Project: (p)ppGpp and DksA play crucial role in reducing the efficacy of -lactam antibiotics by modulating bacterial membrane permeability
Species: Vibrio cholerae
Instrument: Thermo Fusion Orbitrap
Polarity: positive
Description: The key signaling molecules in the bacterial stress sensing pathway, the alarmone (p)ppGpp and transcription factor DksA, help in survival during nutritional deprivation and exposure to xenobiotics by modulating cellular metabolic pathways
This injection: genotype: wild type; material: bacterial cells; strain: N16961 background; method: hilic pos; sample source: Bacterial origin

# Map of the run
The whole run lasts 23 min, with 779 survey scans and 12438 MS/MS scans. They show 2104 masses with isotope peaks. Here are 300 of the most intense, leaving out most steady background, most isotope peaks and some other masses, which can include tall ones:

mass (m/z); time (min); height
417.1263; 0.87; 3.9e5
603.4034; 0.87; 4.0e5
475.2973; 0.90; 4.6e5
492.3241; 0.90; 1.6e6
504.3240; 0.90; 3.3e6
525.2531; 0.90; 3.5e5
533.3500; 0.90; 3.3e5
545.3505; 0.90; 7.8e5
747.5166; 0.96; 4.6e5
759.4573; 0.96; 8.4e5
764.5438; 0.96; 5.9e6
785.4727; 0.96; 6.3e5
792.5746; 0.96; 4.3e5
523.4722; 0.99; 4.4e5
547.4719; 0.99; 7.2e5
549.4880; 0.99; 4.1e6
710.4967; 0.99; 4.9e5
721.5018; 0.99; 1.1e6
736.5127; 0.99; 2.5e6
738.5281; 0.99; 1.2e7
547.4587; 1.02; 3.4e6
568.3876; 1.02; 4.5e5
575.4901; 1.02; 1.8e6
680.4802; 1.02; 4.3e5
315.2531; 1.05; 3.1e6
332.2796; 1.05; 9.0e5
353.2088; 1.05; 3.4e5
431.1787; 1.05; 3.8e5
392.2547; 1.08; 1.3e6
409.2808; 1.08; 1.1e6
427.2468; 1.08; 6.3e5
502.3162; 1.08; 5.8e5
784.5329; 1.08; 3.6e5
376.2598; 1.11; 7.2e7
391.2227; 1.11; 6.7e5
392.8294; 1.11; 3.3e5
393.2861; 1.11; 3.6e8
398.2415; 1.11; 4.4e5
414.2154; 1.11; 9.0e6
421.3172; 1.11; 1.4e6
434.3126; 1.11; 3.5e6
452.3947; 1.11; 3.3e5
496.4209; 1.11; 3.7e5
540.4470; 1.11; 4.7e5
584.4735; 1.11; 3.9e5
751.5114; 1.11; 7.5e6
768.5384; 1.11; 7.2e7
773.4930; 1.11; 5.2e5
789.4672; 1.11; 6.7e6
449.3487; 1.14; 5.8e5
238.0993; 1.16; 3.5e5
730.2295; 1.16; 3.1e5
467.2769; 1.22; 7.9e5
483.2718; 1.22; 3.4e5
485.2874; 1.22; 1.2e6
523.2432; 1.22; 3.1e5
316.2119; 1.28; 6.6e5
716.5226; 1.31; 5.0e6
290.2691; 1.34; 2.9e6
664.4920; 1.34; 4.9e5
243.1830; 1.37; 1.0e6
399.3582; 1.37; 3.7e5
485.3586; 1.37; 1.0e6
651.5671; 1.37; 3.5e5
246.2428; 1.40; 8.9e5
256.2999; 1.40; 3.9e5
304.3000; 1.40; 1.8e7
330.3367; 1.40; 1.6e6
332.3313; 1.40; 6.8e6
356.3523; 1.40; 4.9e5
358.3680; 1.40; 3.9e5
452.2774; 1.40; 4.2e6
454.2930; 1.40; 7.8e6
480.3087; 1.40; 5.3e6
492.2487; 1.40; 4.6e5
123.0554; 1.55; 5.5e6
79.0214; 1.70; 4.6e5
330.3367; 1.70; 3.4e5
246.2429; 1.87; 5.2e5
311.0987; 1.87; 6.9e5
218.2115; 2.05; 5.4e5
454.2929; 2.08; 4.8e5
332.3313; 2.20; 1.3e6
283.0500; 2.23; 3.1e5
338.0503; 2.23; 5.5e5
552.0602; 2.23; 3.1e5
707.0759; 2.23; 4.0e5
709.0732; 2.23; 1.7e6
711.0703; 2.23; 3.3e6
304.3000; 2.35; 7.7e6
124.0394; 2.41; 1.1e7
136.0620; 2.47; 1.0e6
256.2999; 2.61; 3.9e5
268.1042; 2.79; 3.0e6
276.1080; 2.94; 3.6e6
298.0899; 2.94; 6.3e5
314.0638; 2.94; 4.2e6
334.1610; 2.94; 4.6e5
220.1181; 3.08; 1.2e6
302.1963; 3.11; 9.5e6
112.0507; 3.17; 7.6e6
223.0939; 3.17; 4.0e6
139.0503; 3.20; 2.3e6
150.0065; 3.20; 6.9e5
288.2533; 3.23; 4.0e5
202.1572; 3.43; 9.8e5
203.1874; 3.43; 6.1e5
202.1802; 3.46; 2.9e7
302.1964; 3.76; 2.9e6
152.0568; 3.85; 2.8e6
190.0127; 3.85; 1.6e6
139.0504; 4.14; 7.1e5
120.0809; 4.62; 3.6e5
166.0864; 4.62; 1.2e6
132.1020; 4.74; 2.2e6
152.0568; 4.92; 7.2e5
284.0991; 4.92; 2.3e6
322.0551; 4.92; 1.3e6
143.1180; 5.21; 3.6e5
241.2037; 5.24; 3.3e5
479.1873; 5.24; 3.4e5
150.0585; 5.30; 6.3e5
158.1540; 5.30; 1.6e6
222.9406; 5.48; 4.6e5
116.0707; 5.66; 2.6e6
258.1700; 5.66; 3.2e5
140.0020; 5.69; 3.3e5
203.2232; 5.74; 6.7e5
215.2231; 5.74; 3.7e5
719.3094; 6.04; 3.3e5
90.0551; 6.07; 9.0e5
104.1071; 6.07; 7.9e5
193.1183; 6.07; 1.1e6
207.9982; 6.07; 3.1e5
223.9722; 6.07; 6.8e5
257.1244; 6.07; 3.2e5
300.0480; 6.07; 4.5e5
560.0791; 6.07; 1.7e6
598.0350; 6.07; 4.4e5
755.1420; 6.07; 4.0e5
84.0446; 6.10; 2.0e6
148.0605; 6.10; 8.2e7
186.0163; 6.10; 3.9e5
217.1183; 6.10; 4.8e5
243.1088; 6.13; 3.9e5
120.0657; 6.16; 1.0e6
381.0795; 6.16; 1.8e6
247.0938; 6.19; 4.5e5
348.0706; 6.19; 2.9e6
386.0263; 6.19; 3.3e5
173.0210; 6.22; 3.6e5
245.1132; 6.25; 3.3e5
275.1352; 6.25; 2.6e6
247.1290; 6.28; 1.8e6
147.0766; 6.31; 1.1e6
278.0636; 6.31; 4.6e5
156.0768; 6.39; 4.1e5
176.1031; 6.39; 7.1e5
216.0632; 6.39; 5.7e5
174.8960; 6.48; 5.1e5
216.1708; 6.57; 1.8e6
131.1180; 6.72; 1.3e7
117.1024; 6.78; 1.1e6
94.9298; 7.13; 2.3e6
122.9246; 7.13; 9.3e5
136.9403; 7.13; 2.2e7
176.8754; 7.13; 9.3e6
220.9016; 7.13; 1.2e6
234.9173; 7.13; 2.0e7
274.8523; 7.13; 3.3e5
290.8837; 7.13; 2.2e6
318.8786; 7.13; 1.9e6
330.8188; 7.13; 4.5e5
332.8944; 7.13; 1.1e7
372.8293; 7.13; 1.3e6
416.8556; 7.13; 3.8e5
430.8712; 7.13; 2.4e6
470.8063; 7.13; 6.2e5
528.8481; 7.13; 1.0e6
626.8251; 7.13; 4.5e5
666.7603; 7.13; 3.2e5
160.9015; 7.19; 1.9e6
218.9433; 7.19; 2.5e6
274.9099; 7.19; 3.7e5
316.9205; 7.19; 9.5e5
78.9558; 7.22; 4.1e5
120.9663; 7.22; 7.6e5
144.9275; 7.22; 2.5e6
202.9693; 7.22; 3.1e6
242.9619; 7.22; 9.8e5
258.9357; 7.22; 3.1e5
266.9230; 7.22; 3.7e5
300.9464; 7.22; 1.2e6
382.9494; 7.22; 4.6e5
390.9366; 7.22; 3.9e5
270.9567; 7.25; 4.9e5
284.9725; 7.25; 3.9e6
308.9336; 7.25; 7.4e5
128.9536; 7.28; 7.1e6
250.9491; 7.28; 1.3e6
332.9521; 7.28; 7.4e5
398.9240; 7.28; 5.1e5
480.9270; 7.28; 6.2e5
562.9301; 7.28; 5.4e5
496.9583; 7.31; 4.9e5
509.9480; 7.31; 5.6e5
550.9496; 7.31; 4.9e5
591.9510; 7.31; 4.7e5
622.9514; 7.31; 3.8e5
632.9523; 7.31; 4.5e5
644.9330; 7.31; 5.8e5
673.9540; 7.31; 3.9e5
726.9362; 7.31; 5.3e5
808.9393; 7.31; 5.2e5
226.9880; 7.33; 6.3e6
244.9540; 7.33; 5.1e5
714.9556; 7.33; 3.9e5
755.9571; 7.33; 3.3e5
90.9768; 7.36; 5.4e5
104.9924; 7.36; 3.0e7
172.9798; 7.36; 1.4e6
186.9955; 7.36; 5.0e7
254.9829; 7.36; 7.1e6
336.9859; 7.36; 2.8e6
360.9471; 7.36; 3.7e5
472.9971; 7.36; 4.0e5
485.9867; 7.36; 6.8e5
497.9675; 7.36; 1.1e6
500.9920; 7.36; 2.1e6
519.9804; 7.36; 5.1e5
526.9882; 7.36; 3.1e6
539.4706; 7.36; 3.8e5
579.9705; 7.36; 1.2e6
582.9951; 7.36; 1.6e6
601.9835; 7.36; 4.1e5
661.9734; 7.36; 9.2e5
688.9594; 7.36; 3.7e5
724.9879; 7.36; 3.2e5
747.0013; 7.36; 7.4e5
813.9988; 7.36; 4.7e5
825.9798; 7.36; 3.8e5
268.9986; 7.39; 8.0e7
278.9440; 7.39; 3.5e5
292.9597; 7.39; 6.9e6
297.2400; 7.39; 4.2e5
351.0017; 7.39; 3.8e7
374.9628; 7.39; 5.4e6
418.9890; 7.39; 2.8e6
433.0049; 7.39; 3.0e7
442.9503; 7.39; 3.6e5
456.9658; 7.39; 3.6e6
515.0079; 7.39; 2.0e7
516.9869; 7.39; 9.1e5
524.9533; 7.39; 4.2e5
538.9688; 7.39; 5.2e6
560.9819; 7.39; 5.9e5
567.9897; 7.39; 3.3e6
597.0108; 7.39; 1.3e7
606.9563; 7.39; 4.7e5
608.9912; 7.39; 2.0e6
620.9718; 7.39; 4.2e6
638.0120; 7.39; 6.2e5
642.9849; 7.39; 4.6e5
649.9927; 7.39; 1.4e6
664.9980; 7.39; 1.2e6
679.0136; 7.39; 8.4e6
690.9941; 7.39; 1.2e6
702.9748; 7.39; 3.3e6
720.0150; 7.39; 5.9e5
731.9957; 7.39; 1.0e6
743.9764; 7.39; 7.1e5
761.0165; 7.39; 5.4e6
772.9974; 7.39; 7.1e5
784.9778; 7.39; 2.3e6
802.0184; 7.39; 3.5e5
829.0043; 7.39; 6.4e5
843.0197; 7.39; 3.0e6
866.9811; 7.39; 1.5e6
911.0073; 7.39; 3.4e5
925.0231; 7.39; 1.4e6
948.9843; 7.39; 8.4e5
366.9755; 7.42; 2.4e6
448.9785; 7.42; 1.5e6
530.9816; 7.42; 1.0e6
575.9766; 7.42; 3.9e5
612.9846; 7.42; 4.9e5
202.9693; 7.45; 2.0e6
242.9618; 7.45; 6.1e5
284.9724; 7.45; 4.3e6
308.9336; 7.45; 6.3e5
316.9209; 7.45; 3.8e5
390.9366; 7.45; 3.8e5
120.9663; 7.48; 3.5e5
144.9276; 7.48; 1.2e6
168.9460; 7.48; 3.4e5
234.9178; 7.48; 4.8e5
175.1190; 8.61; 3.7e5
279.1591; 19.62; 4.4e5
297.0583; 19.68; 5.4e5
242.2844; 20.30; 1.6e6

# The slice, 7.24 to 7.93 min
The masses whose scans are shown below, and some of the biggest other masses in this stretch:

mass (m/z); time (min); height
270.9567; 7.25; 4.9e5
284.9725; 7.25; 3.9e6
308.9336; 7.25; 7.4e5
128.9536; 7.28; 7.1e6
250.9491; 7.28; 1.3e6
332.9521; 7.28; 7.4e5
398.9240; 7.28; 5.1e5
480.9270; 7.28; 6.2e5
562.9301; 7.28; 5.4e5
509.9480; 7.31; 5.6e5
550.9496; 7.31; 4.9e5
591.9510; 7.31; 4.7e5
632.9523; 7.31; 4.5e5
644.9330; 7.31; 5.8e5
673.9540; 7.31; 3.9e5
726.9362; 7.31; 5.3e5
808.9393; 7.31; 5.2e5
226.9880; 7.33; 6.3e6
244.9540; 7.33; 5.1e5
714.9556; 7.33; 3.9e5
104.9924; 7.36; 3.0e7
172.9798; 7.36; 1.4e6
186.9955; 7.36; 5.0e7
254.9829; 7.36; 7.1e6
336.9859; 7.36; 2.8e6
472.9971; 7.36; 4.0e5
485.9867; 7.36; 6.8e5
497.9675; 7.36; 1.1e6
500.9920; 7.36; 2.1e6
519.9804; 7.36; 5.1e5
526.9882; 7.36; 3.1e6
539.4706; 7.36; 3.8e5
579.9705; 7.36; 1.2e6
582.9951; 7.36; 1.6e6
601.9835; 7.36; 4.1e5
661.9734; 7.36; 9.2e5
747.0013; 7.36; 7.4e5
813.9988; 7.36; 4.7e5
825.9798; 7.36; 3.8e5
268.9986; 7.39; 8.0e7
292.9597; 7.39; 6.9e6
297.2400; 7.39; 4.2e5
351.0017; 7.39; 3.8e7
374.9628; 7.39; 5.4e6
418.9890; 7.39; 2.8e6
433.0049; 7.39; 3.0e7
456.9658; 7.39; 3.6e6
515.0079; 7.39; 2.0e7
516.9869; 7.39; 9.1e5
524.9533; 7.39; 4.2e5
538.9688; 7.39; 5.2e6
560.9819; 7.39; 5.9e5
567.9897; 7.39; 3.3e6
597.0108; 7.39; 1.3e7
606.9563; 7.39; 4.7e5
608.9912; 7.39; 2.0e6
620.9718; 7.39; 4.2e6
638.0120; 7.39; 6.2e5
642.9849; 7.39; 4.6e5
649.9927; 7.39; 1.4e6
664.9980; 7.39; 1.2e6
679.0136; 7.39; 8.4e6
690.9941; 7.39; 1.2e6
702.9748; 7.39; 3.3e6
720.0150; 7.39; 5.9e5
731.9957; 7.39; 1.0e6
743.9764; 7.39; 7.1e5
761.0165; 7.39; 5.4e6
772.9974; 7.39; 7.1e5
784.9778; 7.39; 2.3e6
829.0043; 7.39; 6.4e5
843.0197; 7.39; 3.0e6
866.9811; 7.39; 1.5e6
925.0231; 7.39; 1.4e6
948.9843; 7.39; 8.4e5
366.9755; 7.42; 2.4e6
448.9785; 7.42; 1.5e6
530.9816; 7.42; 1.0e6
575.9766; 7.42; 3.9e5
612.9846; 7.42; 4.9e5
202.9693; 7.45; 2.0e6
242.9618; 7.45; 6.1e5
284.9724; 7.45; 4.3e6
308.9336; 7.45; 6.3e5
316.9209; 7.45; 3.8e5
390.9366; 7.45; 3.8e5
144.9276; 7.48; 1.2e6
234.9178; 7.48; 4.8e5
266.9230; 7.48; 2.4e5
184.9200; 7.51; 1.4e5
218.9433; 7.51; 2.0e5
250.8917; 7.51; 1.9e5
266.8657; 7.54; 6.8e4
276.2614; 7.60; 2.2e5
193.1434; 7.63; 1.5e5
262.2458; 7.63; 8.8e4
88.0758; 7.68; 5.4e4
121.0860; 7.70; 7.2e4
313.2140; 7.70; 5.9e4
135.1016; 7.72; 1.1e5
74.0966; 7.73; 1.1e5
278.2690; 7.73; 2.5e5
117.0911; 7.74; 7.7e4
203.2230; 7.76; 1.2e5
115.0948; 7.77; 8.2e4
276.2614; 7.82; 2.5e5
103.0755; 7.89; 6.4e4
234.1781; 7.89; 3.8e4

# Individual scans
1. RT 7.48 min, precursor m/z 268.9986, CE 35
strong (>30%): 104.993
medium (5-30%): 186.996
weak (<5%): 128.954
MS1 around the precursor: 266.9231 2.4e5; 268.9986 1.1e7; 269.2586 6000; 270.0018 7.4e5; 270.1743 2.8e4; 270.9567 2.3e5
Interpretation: Likely salt cluster ion: C6H9O6Na4+. Estimated probability 0.97.

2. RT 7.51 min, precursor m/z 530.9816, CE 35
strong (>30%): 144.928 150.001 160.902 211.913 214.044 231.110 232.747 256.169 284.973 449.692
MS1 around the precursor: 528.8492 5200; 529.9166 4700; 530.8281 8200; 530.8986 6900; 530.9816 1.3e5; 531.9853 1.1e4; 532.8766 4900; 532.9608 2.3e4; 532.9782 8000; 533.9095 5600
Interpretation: Likely inorganic or metal-containing ion. A better scan would help confirm this. Estimated probability 0.78.

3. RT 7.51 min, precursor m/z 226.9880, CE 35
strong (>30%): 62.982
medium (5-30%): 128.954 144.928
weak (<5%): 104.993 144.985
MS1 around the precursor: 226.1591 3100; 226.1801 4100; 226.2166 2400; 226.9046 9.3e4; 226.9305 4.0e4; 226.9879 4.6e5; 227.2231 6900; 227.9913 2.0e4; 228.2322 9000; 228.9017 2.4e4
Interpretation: Likely salt cluster ion: C4H7O5Na4+. A better scan would help confirm this. Estimated probability 0.95.

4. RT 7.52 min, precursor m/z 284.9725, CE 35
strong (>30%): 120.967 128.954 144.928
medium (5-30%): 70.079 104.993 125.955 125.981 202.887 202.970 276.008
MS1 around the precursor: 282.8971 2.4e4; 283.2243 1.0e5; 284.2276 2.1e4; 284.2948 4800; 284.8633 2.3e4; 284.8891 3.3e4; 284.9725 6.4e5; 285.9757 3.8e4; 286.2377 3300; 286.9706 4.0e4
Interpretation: Likely inorganic or metal-containing ion. Estimated probability 0.80.

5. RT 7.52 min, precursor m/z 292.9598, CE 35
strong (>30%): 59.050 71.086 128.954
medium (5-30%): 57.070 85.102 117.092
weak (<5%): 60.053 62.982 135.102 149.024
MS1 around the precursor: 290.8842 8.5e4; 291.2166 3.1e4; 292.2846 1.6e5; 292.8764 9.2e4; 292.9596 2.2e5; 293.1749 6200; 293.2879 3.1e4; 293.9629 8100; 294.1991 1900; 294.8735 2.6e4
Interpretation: By mass alone: 85.102 C6H13+, 71.086 C5H11+, 59.050 C3H7O+, 57.070 C4H9+. The spectrum may be mixed.

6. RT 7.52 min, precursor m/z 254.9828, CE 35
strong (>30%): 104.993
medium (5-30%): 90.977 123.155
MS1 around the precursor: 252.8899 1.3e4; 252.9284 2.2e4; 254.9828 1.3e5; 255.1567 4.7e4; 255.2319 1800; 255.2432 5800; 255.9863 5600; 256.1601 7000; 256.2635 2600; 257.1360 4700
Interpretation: Likely salt cluster ion: C5H7O6Na4+. A better scan would help confirm this. Estimated probability 0.95.

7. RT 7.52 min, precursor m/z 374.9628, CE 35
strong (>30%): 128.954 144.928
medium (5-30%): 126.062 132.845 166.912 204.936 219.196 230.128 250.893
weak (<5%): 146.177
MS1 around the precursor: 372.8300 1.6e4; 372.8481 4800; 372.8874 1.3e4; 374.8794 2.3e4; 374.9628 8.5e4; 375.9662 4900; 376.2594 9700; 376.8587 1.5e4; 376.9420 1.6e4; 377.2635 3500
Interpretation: Likely inorganic or metal-containing ion. A better scan would help confirm this. Estimated probability 0.78.

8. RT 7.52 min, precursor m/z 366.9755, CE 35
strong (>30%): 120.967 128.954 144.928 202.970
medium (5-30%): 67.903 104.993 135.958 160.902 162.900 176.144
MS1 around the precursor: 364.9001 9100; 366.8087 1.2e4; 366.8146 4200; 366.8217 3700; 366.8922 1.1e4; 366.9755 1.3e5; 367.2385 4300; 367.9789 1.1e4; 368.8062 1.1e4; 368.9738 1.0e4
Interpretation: Likely inorganic or metal-containing ion. Estimated probability 0.80.

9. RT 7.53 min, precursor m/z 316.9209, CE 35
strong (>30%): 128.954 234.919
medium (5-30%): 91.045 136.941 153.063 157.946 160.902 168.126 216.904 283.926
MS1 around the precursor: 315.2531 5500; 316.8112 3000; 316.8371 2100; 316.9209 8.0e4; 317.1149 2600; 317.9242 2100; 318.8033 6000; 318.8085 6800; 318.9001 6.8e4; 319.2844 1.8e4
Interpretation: Likely inorganic or metal-containing ion. Estimated probability 0.80.

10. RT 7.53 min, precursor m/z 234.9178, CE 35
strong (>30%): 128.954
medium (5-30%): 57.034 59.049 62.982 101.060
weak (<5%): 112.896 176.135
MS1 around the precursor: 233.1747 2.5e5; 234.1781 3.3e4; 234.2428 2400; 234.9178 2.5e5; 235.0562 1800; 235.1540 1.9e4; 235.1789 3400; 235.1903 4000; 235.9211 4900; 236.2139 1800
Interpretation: Likely inorganic or metal-containing ion. Estimated probability 0.80.

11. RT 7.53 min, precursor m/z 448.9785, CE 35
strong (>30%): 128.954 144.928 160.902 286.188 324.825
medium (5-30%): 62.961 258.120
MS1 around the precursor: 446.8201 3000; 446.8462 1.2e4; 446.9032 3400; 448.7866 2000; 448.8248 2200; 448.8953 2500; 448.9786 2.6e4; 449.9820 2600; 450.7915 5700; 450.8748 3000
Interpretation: Likely inorganic or metal-containing ion. Estimated probability 0.80.

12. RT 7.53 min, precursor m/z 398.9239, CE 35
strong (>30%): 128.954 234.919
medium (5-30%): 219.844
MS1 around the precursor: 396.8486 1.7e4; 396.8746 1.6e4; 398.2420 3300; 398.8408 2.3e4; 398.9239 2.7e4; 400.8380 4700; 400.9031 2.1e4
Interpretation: Likely inorganic or metal-containing ion. A better scan would help confirm this. Estimated probability 0.78.

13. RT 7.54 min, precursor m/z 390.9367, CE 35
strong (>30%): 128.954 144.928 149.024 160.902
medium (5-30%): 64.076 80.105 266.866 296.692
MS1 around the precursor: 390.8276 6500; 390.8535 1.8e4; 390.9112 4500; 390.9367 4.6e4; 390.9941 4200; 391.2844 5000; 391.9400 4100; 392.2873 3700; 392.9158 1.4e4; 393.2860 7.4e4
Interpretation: Likely inorganic or metal-containing ion. Estimated probability 0.80.

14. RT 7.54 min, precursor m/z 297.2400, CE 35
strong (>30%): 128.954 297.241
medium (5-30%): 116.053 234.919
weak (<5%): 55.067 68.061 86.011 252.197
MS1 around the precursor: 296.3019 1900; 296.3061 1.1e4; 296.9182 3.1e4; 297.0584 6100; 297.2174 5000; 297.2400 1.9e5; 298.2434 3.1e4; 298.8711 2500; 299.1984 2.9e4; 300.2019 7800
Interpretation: Tentative composition C16H34NaO3+. This ion alone may not settle the call.

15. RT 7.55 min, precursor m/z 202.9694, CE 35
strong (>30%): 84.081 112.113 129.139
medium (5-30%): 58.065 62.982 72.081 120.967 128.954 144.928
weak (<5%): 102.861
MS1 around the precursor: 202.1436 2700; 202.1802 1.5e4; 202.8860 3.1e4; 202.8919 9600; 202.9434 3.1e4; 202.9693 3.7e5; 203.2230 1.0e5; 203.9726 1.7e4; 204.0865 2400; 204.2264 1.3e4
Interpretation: Likely salt cluster ion: C4H6O4Na2K+. A better scan would help confirm this. Estimated probability 0.93.

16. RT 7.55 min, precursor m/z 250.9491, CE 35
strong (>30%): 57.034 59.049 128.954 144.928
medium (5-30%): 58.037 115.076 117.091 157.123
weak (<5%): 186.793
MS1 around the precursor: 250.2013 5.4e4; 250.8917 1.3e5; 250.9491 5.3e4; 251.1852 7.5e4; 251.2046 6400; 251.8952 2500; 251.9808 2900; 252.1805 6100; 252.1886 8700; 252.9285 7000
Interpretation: Unknown. The spectrum may be mixed.

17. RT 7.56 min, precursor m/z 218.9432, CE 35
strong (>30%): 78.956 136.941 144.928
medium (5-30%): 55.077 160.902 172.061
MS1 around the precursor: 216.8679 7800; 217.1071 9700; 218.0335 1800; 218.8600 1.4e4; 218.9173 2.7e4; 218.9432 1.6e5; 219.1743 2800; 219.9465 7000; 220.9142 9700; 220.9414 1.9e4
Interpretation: Likely inorganic or metal-containing ion. Estimated probability 0.80.

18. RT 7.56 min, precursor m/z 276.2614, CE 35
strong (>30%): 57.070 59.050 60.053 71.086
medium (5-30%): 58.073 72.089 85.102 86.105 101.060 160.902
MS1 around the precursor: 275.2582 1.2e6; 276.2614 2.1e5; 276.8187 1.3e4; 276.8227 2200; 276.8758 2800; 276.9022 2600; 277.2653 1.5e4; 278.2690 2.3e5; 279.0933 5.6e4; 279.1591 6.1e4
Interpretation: Likely formula C16H34O3 ([M+H]+, ion C16H35O3+). The selected precursor is its M+1 isotope peak. Estimated probability 0.92.

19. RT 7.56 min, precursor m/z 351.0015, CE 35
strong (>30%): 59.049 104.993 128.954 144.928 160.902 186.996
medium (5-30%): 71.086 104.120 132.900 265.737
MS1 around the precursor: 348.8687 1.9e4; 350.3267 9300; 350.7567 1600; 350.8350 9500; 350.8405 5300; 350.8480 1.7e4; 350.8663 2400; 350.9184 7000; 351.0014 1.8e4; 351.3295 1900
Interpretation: Likely salt cluster ion: C8H12O8Na5+. A better scan would help confirm this. Estimated probability 0.77. The spectrum may be mixed.

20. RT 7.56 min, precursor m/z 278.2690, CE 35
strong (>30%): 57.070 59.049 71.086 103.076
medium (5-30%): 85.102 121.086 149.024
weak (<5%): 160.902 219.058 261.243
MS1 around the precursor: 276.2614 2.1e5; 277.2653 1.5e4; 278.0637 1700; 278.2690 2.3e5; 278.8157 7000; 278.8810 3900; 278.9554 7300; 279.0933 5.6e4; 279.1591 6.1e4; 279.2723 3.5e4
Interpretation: Peaks explained: 121.086 C5H13O3+, 103.076 C5H11O2+, 85.102 C6H13+, 71.086 C5H11+, 59.049 C3H7O+, 57.070 C4H9+. [M+NH4]+ of C15H32O3; a weak lead is 1-[2-(2-methoxyethoxy)ethoxy]decane, CCCCCCCCCCOCCOCCOC or something close to it. Estimated probability 0.52. Class: Organooxygen compounds.

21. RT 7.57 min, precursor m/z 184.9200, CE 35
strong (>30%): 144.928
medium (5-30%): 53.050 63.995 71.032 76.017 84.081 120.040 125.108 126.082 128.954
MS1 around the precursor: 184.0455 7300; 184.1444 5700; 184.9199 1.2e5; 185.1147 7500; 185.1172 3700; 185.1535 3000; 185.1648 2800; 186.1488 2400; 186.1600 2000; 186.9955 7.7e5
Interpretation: Likely inorganic or metal-containing ion. A better scan would help confirm this. Estimated probability 0.78.

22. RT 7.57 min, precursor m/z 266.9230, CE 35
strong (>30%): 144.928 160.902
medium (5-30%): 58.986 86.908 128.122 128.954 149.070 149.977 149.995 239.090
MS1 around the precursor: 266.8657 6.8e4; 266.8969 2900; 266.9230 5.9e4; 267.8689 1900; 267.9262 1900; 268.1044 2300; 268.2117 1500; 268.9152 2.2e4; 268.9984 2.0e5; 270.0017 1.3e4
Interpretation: Likely inorganic or metal-containing ion. Estimated probability 0.80. The spectrum may be mixed.

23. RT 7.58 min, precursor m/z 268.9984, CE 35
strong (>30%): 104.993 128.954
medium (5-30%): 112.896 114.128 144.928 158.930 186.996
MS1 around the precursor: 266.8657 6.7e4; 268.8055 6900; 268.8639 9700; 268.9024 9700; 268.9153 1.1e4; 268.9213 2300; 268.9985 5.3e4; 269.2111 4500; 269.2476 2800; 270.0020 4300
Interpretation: Likely salt cluster ion: C6H9O6Na4+. Estimated probability 0.97.

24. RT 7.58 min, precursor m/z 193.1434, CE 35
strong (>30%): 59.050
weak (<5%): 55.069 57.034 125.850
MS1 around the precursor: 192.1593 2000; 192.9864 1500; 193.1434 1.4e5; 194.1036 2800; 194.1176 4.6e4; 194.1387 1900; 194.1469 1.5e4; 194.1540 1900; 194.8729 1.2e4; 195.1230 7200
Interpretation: Likely formula C9H20O4 ([M+H]+, ion C9H21O4+). Estimated probability 0.72.
Structure candidates for C9H20O4 [M+H]+, most likely first:
- 3-[3-(3-hydroxypropoxy)propoxy]propan-1-ol, OCCCOCCCOCCCO (0.14)
- CC(CO)OCCCOCCCO (in silico) (0.07)
- 2-[2-(2-hydroxypropoxy)propoxy]propan-1-ol, CC(O)COC(C)COC(C)CO (0.06)
- something else (0.73)

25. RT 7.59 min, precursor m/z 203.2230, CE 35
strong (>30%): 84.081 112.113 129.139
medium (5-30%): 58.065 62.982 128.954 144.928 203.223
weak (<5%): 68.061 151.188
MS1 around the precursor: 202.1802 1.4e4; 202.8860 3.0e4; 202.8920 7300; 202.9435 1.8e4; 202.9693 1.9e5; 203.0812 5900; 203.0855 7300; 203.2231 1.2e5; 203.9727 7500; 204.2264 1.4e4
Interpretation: Ion formula C10H27N4+; adduct and structure open. A better scan would help confirm this. Some main peaks are unassigned, so the spectrum may be mixed. The spectrum may be mixed.

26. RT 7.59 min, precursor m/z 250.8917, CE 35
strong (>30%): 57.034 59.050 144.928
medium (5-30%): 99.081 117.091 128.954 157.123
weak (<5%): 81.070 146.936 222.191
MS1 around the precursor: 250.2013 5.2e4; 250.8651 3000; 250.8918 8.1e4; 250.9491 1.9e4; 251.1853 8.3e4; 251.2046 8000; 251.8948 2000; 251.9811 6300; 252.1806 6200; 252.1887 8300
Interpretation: No annotation. The spectrum may be mixed.

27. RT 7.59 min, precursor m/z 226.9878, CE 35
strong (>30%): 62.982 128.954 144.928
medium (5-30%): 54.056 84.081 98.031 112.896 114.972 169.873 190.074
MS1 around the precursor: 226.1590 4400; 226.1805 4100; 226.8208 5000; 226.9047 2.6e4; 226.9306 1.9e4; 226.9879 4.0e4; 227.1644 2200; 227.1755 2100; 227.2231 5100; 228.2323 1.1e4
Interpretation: Likely salt cluster ion: C4H7O5Na4+. A better scan would help confirm this. Estimated probability 0.95. The spectrum may be mixed.

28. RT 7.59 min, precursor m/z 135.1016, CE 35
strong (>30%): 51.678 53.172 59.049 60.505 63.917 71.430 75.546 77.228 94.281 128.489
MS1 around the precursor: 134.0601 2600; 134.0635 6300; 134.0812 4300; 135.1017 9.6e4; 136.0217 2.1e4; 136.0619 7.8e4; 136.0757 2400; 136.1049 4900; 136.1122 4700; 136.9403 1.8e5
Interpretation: Ion formula C6H15O3+; adduct and structure open. A better scan would help confirm this. Some main peaks are unassigned, so the spectrum may be mixed.

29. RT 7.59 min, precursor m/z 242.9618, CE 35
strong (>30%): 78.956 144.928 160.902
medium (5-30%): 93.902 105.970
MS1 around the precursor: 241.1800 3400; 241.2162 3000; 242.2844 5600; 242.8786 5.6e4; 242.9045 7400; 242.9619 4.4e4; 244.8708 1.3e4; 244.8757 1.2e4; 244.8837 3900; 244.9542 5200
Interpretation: Likely inorganic or metal-containing ion. Estimated probability 0.80. The spectrum may be mixed.

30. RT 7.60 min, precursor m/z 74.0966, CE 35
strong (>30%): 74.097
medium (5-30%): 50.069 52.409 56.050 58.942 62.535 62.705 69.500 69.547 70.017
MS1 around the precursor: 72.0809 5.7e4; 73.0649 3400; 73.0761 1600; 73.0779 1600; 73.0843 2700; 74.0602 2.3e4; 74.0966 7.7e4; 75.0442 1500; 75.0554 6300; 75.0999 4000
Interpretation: Tentative composition C4H12N+.

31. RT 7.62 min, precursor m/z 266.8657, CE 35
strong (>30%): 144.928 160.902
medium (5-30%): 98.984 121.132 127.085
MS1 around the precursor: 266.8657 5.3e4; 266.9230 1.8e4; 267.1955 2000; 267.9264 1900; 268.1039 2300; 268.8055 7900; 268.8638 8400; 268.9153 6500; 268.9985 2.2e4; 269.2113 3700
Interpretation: Likely inorganic or metal-containing ion. A better scan would help confirm this. Estimated probability 0.78.

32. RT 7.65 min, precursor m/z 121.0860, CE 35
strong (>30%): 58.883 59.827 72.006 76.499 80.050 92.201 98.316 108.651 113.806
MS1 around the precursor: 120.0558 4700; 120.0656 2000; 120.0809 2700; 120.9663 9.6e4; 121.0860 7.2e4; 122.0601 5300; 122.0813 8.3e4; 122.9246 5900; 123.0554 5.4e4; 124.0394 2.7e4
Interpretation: Ion formula C5H13O3+; adduct and structure open. A better scan would help confirm this. Some main peaks are unassigned, so the spectrum may be mixed. The spectrum may be mixed.

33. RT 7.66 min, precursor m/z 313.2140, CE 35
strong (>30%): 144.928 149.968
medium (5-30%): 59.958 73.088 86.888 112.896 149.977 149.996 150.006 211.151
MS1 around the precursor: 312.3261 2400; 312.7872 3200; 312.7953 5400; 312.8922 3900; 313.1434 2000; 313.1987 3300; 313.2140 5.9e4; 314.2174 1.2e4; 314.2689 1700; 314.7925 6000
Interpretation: Ion formula C16H34KO3+; adduct and structure open. This ion alone may not settle the call. Some main peaks are unassigned, so the spectrum may be mixed.

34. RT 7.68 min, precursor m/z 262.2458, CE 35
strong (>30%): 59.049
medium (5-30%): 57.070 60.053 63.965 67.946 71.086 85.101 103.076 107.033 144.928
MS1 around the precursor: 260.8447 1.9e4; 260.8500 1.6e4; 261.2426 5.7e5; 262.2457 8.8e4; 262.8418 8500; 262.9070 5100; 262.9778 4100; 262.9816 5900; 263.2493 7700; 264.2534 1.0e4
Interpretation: Likely formula C15H32O3 ([M+H]+, ion C15H33O3+). Estimated probability 0.90. Class: Organooxygen compounds. The selected precursor is its M+1 isotope peak.

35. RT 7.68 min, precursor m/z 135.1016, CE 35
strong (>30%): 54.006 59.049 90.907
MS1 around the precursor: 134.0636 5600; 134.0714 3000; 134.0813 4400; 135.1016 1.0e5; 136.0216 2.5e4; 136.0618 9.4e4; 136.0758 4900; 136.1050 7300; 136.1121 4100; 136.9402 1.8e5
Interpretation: Likely formula C6H14O3 ([M+H]+, ion C6H15O3+). Estimated probability 0.83.
Structure candidates for C6H14O3 [M+H]+, most likely first:
- 1,2,6-Hexanetriol, OCCCCC(O)CO (0.38)
- Diglyme, COCCOCCOC (0.14)
- poly(propylene glycol) macromolecule, CC(O)COC(C)CO (0.07)
- something else (0.41)

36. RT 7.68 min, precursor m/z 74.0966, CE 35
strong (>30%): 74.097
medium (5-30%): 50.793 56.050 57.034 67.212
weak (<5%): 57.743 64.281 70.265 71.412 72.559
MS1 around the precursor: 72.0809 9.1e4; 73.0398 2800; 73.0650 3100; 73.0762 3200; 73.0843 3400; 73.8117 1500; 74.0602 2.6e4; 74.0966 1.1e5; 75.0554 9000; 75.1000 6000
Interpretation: Ion formula C4H12N+; adduct and structure open.

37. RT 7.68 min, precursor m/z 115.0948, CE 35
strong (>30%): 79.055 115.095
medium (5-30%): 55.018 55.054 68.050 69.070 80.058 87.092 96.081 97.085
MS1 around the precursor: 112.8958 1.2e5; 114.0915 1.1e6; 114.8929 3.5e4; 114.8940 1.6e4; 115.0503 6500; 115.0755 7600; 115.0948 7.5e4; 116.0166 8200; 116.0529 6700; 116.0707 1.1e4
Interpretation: Tentatively Caprolactam, OC1=NCCCCC1 (C6H11NO, [M+H]+). The selected precursor is its M+1 isotope peak. Estimated probability 0.68. The spectrum may be mixed.

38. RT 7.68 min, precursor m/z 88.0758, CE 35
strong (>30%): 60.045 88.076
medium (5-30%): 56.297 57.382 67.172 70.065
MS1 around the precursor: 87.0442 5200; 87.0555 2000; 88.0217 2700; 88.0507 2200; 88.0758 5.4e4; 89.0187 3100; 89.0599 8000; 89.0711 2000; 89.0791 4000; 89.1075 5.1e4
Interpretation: Peaks explained: 70.065 C4H8N+, 60.045 C2H6NO+. Likely formula C4H9NO ([M+H]+, ion C4H10NO+). Estimated probability 0.95.
Structure candidates for C4H9NO [M+H]+, most likely first:
- N-ethylacetamide, CCNC(C)=O (0.12)
- something else (0.88)

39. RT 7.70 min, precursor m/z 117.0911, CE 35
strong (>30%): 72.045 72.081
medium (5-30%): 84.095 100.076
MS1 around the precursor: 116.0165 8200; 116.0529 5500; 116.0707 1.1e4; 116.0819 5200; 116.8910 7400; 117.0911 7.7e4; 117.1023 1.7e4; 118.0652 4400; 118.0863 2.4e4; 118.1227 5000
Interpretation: Tentative composition C6H13O2+. Possibly formed in the source. Some main peaks are unassigned, so the spectrum may be mixed.

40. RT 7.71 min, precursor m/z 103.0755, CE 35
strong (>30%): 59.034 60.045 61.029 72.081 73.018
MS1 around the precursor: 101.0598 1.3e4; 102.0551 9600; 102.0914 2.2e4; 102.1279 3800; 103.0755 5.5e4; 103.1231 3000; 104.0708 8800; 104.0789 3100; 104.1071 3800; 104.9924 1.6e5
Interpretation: Likely formula C5H10O2 ([M+H]+, ion C5H11O2+). Some main peaks are unassigned, so the spectrum may be mixed.

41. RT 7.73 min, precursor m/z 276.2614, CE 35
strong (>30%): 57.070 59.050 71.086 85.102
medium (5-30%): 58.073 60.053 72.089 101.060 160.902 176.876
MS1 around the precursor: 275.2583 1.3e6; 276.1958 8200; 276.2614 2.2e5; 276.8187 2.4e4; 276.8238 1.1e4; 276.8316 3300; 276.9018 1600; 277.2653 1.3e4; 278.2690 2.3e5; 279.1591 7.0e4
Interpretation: Likely formula C16H34O3 ([M+H]+, ion C16H35O3+). The selected precursor is its M+1 isotope peak. Estimated probability 0.92.

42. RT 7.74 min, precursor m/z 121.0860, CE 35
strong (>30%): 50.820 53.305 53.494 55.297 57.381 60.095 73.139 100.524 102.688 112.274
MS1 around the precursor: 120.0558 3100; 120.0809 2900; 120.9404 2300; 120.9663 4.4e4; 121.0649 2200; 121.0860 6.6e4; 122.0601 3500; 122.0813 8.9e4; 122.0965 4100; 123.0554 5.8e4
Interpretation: Tentative composition C5H13O3+. A better scan would help confirm this. Some main peaks are unassigned, so the spectrum may be mixed.

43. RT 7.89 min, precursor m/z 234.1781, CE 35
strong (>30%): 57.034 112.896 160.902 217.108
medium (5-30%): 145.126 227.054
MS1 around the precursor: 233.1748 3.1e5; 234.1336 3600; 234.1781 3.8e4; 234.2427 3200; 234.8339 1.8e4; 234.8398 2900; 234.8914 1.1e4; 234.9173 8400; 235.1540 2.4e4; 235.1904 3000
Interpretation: Tentative composition C12H25O4+. The selected precursor is its M+1 isotope peak. The spectrum may be mixed.

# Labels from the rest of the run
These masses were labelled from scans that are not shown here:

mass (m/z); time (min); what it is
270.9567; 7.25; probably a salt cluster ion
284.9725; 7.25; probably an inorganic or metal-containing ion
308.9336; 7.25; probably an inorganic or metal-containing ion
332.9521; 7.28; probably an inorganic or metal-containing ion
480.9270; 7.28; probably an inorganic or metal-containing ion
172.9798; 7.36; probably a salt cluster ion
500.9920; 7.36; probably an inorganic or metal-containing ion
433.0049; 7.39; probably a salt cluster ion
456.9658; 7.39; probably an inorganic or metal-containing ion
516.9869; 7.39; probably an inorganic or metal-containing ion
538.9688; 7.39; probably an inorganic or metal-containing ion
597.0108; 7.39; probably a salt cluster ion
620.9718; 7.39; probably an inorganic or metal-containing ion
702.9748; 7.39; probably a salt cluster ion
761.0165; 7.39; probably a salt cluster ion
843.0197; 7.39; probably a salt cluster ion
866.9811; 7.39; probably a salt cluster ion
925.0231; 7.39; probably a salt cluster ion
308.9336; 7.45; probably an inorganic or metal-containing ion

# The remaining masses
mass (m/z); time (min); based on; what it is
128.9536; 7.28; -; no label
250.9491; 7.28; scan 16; no label
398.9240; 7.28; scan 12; probably an inorganic or metal-containing ion
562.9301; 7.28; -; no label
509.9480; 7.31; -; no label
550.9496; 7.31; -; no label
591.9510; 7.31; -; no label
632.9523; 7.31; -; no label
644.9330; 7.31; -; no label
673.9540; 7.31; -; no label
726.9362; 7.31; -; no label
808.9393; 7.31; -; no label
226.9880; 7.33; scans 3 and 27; probably a salt cluster ion
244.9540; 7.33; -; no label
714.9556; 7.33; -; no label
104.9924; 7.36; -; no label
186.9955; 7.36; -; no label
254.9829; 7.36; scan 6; probably a salt cluster ion
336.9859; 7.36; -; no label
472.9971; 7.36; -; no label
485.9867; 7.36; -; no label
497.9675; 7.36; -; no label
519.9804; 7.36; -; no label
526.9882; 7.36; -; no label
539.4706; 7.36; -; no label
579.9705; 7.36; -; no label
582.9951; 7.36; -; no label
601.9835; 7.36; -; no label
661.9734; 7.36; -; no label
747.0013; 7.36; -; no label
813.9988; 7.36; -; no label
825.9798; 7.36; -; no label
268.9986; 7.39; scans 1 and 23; probably a salt cluster ion
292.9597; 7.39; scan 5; no label
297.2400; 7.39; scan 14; tentatively C16H34NaO3+
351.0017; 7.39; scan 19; probably a salt cluster ion
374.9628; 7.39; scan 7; probably an inorganic or metal-containing ion
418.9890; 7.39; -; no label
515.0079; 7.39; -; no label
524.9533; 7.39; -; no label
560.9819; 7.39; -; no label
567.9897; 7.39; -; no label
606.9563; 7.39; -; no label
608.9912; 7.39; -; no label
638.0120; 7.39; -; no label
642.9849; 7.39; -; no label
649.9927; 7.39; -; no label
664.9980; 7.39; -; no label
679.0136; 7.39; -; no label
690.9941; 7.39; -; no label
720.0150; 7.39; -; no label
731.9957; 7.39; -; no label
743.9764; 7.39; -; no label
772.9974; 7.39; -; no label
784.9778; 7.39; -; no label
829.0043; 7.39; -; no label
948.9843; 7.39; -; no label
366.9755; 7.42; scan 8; probably an inorganic or metal-containing ion
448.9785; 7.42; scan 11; probably an inorganic or metal-containing ion
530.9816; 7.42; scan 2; probably an inorganic or metal-containing ion
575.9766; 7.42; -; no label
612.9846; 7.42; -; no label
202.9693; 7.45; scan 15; probably a salt cluster ion
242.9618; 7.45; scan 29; probably an inorganic or metal-containing ion
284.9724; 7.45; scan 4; probably an inorganic or metal-containing ion
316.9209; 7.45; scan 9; probably an inorganic or metal-containing ion
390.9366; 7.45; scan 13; probably an inorganic or metal-containing ion
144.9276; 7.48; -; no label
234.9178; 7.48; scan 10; probably an inorganic or metal-containing ion
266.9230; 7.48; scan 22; probably an inorganic or metal-containing ion
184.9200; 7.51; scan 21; probably an inorganic or metal-containing ion
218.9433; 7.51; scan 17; probably an inorganic or metal-containing ion
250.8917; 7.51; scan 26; no label
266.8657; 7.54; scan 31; probably an inorganic or metal-containing ion
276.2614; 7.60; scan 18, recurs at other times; perhaps an isotope peak of C16H35O3+ (perhaps background, or a peak's tail)
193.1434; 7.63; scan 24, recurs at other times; probably C9H20O4 [M+H]+ (perhaps background, or a peak's tail)
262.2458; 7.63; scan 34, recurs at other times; perhaps an isotope peak of C15H33O3+ (perhaps background, or a peak's tail)
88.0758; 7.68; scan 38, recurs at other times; probably C4H9NO [M+H]+ (perhaps background, or a peak's tail)
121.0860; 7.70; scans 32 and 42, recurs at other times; probably C5H13O3+ (the spectrum may be mixed) (perhaps background, or a peak's tail)
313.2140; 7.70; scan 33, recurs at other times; probably C16H34KO3+ (the spectrum may be mixed) (perhaps background, or a peak's tail)
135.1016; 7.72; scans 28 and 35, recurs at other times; probably C6H14O3 [M+H]+ (perhaps background, or a peak's tail)
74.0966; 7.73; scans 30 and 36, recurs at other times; tentatively C4H12N+ (perhaps background, or a peak's tail)
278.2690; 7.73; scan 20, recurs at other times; tentatively 1-[2-(2-methoxyethoxy)ethoxy]decane or an isomer, C15H32O3 [M+NH4]+, usually a lab contaminant (perhaps background, or a peak's tail)
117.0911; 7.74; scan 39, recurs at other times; tentatively C6H13O2+ (the spectrum may be mixed) (perhaps background, or a peak's tail)
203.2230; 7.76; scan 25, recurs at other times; probably C10H27N4+ (the spectrum may be mixed) (perhaps background, or a peak's tail)
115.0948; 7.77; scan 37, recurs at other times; perhaps an isotope peak of C6H12NO+ (perhaps background, or a peak's tail)
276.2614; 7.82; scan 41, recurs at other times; perhaps an isotope peak of C16H35O3+ (perhaps background, or a peak's tail)
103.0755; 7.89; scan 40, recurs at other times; probably C5H10O2 [M+H]+ (the spectrum may be mixed) (perhaps background, or a peak's tail)
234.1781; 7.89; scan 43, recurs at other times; perhaps an isotope peak of C12H25O4+ (perhaps background, or a peak's tail)